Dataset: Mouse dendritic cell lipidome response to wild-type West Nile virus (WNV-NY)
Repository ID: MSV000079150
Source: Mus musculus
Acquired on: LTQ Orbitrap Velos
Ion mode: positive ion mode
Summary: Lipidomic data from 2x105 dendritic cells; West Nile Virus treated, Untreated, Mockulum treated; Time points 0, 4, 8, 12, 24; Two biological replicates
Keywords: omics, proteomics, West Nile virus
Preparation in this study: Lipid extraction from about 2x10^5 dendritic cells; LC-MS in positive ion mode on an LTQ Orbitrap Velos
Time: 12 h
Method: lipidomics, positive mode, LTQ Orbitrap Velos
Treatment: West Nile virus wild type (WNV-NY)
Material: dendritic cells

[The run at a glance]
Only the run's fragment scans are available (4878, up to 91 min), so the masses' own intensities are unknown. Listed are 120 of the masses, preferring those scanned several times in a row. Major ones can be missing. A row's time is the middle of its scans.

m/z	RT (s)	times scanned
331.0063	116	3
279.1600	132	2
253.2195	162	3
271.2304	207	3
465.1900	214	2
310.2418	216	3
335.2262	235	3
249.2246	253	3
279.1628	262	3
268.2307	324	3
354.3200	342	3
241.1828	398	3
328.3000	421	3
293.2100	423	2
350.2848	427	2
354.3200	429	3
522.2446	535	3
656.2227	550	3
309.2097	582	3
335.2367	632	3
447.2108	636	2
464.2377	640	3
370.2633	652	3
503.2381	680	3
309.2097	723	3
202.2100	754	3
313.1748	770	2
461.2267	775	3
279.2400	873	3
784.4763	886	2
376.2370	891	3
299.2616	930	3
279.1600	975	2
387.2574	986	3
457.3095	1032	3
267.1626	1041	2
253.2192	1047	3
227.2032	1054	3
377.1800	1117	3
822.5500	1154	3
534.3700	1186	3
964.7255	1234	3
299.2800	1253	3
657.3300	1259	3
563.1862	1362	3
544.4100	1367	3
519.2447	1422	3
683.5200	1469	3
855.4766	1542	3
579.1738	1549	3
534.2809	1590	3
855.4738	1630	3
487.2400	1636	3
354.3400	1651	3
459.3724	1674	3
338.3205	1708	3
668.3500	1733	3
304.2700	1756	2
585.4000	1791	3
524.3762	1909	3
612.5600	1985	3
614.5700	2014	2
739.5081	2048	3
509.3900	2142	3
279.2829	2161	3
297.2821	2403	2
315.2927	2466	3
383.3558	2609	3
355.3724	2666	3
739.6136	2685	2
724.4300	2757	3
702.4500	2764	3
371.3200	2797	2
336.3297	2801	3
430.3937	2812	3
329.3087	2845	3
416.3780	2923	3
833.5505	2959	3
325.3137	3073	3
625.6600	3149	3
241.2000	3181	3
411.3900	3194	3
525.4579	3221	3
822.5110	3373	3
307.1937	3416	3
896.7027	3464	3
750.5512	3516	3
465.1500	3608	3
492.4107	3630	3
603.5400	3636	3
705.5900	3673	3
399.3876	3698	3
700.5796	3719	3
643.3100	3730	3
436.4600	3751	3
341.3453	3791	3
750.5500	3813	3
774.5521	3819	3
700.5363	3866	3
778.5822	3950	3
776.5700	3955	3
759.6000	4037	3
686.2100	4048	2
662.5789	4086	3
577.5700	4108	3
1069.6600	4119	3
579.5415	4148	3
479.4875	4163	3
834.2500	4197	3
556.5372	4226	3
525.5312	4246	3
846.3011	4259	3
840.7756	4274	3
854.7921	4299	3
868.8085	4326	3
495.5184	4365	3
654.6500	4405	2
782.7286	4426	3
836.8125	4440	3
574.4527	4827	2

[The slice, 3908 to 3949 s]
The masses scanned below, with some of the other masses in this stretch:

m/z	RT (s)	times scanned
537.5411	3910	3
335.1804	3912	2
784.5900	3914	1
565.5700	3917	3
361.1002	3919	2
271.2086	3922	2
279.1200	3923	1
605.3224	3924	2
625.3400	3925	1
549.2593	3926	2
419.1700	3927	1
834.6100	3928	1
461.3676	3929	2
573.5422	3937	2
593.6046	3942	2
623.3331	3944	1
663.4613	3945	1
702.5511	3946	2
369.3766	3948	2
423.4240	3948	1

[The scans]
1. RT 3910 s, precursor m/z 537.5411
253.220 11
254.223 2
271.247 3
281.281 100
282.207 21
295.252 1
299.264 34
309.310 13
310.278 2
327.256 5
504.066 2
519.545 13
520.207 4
Composition C34H69N2O2+; not identified further. A better scan would help confirm this. Some main peaks are unassigned, so the spectrum may be mixed.

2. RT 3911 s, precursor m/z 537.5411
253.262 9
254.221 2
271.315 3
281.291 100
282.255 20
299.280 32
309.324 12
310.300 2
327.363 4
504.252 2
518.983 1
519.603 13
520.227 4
Composition C34H69N2O2+; not identified further. A better scan would help confirm this. Some main peaks are unassigned, so the spectrum may be mixed.

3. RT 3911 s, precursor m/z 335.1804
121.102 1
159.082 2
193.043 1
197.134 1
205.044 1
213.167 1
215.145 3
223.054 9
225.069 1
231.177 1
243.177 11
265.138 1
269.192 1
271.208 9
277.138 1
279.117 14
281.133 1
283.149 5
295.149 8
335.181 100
Losses from the precursor: C4H8 to 279.117. Candidate ion formulas, none certain: C20H28ClO2+, score 0.13. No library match.

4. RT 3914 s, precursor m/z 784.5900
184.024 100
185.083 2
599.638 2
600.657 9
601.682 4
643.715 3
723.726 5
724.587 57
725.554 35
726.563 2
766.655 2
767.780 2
Probably PC 34:0, C42H84NO8P, as [M+Na]+. This ion alone may not settle the call. (p = 0.76)

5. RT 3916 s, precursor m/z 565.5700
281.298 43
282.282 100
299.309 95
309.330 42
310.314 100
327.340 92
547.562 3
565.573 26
Likely N-[2-(hexadecanoylamino)ethyl]octadecanamide, CCCCCCCCCCCCCCCCCC(=O)NCCNC(=O)CCCCCCCCCCCCCCC or a close isomer (C36H72N2O2, [M+H]+). (p = 0.73).
Fragment ions:
  m/z 281.298 C18H37N2+
  m/z 282.282 C18H36NO+
  m/z 299.309 C18H39N2O+
  m/z 309.330 C20H41N2+
  m/z 310.314 C20H40NO+
  m/z 327.340 C20H43N2O+
  m/z 565.573 C36H73N2O2+ (precursor)

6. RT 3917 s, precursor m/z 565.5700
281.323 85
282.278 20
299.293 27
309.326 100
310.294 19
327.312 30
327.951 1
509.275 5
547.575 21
Composition C36H73N2O2+; not identified further. A better scan would help confirm this.

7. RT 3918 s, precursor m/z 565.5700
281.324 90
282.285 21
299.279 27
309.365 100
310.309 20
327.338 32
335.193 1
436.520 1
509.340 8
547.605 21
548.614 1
Composition C36H73N2O2+; not identified further. A better scan would help confirm this. (p = 0.98).
Fragment ions:
  m/z 281.324 C20H41+
  m/z 282.285 C18H36NO+
  m/z 299.279 C22H35+
  m/z 327.338 C20H43N2O+

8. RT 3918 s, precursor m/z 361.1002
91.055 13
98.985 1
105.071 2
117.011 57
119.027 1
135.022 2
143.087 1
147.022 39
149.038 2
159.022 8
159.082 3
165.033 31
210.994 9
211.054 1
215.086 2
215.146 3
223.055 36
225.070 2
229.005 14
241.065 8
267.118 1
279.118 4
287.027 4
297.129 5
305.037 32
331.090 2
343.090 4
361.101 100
Probably not a sample metabolite as such: calcium adduct ion, CaC17H21O6+. (p = 0.58)

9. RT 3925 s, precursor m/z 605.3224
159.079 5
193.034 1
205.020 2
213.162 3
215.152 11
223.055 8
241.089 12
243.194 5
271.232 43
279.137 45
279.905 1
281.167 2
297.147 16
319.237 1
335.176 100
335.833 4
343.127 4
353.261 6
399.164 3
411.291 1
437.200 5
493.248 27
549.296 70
Likely Bis (2,4-di-tert-butylphenyl) pentaerythritol diphosphite, CC(C)(C)c1ccc(OP2OCC3(CO2)COP(Oc2ccc(C(C)(C)C)cc2C(C)(C)C)OC3)c(C(C)(C)C)c1 (C33H50O6P2, [M+H]+). A better scan would help confirm this. (p = 0.73).
Candidates for C33H50O6P2 [M+H]+, with the chance of each:
  0.73 Bis (2,4-di-tert-butylphenyl) pentaerythritol diphosphite, CC(C)(C)c1ccc(OP2OCC3(CO2)COP(Oc2ccc(C(C)(C)C)cc2C(C)(C)C)OC3)c(C(C)(C)C)c1
  0.27 not listed
Fragment ions:
  m/z 271.232 C16H31O3+
  m/z 549.296 C30H47O5P2+ (C3H4O lost)

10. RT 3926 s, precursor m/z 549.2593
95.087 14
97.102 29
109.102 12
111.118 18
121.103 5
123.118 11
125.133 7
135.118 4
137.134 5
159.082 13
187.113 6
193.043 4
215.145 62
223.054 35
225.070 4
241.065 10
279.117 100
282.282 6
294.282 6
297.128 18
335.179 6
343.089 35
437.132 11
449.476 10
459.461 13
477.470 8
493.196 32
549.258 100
Likely formula C29H42O6P2 ([M+H]+, ion C29H43O6P2+). (p = 0.81).
Candidates for C29H42O6P2 [M+H]+, with the chance of each:
  0.29 CC(C)(C)c1ccc(OP2OCC3(CO2)COP(Oc2ccc(C(C)(C)C)cc2C(C)(C)C)OC3)cc1
  0.15 CC(C)(C)c1ccc(OP2OCC3(COP(Oc4ccccc4C(C)(C)C)OC3)CO2)c(C(C)(C)C)c1
  0.56 not listed
Fragment ions:
  m/z 95.087 C7H11+
  m/z 97.102 C7H13+
  m/z 109.102 C8H13+
  m/z 111.118 C8H15+
  m/z 121.103 C9H13+
  m/z 123.118 C9H15+
  m/z 125.133 C9H17+
  m/z 135.118 C10H15+
  m/z 137.134 C10H17+
  m/z 159.082 C11H11O+
  m/z 187.113 C13H15O+
  m/z 215.145 C15H19O+
  m/z 343.089 C15H21O5P2+
  m/z 437.132 C21H27O6P2+ (C8H16 lost)
  m/z 493.196 C25H35O6P2+ (C4H8 lost)
  m/z 549.258 C29H43O6P2+ (precursor)

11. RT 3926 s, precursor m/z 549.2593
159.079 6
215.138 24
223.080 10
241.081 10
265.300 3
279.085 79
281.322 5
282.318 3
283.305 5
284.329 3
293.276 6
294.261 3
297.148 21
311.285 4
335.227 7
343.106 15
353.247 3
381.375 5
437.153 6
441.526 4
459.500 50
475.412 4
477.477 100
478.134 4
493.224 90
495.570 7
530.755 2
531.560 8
Best ion formula, uncertain: C29H43O6P2+. A better scan would help confirm this.

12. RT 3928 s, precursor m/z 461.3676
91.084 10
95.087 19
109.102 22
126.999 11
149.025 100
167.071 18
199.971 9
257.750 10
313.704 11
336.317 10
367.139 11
Best ion formula, uncertain: C29H49O4+. A better scan would help confirm this. (p = 0.69).
Candidates for C29H48O4 [M+H]+, with the chance of each:
  0.11 1-O-decyl 2-O-undecyl benzene-1,2-dicarboxylate, CCCCCCCCCCCOC(=O)c1ccccc1C(=O)OCCCCCCCCCC
  0.04 1-O-decyl 2-O-(9-methyldecyl) benzene-1,2-dicarboxylate, CCCCCCCCCCOC(=O)c1ccccc1C(=O)OCCCCCCCCC(C)C
  0.03 CCCCCCCCCCCCCCOC(=O)c1ccccc1C(=O)OC(C)CCC(C)C
  0.03 2-O-(8-methylnonyl) 1-O-undecyl benzene-1,2-dicarboxylate, CCCCCCCCCCCOC(=O)c1ccccc1C(=O)OCCCCCCCC(C)C
  0.79 not listed
Fragment ions:
  m/z 95.087 C7H11+
  m/z 109.102 C8H13+
  m/z 149.025 C8H5O3+
  m/z 167.071 C9H11O3+

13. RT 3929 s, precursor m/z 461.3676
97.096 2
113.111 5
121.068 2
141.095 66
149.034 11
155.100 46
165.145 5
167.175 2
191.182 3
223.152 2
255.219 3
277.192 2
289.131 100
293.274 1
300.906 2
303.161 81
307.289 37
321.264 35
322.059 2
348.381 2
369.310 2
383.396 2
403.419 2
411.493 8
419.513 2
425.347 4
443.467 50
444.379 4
Best ion formula, uncertain: C29H49O4+. A better scan would help confirm this. Some main peaks are unassigned, so the spectrum may be mixed.

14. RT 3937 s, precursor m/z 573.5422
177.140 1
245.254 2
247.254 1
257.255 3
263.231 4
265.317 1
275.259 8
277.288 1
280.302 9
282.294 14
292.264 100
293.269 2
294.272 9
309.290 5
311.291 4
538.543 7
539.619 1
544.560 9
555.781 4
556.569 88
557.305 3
Likely formula C37H68N2O2 ([M+H]+, ion C37H69N2O2+). A better scan would help confirm this. (p = 0.87).
Candidates for C37H68N2O2 [M+H]+, with the chance of each:
  0.17 CCCCCC=CCC=CCCCCCCCC(=O)NCNC(=O)CCCCCCCC=CCCCCCCCC (in silico)
  0.83 not listed
Fragment ions:
  m/z 280.302 C19H38N+
  m/z 292.264 C19H34NO+

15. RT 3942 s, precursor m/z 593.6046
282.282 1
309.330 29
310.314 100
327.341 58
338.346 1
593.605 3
Likely CCCCCCCCCCCCCCCCCC(=O)NCCNC(=O)CCCCCCCCCCCCCCCCC or a close isomer (C38H76N2O2, [M+H]+). (p = 0.75).
Fragment ions:
  m/z 309.330 C20H41N2+
  m/z 310.314 C20H40NO+
  m/z 327.341 C20H43N2O+
  m/z 593.605 C38H77N2O2+ (precursor)

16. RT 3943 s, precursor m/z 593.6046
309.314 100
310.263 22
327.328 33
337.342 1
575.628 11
Composition C38H77N2O2+; not identified further. A better scan would help confirm this.

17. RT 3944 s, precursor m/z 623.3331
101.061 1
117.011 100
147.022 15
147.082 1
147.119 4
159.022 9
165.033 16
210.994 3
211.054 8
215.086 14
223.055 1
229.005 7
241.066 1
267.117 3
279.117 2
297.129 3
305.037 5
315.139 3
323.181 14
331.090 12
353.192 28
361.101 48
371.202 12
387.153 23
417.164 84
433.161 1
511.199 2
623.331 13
Candidate ion formulas, none certain: C33H53O7P2+, score 0.12. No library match.

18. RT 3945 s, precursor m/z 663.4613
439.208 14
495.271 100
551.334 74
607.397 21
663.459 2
Likely Tris(2,4-di-tert-butylphenyl)phosphate, CC(C)(C)c1ccc(OP(=O)(Oc2ccc(C(C)(C)C)cc2C(C)(C)C)Oc2ccc(C(C)(C)C)cc2C(C)(C)C)c(C(C)(C)C)c1 (C42H63O4P, [M+H]+). (p = 0.80). Class: Organic phosphoric acids and derivatives.
Candidates for C42H63O4P [M+H]+, with the chance of each:
  0.80 Tris(2,4-di-tert-butylphenyl)phosphate, CC(C)(C)c1ccc(OP(=O)(Oc2ccc(C(C)(C)C)cc2C(C)(C)C)Oc2ccc(C(C)(C)C)cc2C(C)(C)C)c(C(C)(C)C)c1
  0.04 tris(3,5-ditert-butylphenyl) phosphate, CC(C)(C)c1cc(OP(=O)(Oc2cc(C(C)(C)C)cc(C(C)(C)C)c2)Oc2cc(C(C)(C)C)cc(C(C)(C)C)c2)cc(C(C)(C)C)c1
  0.16 not listed
Fragment ions:
  m/z 439.208 C26H32O4P+
  m/z 495.271 C30H40O4P+ (C12H24 lost)
  m/z 551.334 C34H48O4P+ (C8H16 lost)
  m/z 607.397 C38H56O4P+ (C4H8 lost)
  m/z 663.459 C42H64O4P+ (precursor)

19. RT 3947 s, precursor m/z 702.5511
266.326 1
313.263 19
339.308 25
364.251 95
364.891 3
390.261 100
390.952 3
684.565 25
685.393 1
Composition C39H77NO7P+; not identified further. A better scan would help confirm this. (p = 0.97).
Fragment ions:
  m/z 339.308 C25H39+
  m/z 364.251 C21H34NO4+

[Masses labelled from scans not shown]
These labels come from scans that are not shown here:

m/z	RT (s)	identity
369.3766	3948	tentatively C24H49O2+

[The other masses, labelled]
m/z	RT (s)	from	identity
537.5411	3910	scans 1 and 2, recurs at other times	probably C34H69N2O2+ (the spectrum may be mixed) (perhaps background, or a peak's tail)
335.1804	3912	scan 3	no label
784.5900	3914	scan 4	likely PC 34:0, C42H84NO8P [M+Na]+
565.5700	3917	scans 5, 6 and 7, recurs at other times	likely N-[2-(hexadecanoylamino)ethyl]octadecanamide or an isomer, C36H72N2O2 [M+H]+, usually a lab contaminant (perhaps background, or a peak's tail)
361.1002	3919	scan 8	probably a calcium adduct ion
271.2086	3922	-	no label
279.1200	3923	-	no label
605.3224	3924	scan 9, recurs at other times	likely Bis (2,4-di-tert-butylphenyl) pentaerythritol diphosphite, C33H50O6P2 [M+H]+, usually a lab contaminant (perhaps background, or a peak's tail)
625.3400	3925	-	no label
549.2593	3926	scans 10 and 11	probably C29H42O6P2 [M+H]+
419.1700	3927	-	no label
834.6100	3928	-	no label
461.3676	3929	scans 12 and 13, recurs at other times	tentatively C29H49O4+ (perhaps background, or a peak's tail)
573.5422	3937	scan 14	probably C37H68N2O2 [M+H]+
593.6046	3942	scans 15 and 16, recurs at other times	likely CCCCCCCCCCCCCCCCCC(=O)NCCNC(=O)CCCCCCCCCCCCCCCCC or an isomer, C38H76N2O2 [M+H]+, usually a lab contaminant (perhaps background, or a peak's tail)
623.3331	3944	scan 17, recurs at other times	no label (perhaps background, or a peak's tail)
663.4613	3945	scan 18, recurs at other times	likely Tris(2,4-di-tert-butylphenyl)phosphate, C42H63O4P [M+H]+, usually a lab contaminant (perhaps background, or a peak's tail)
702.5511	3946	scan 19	probably C39H77NO7P+
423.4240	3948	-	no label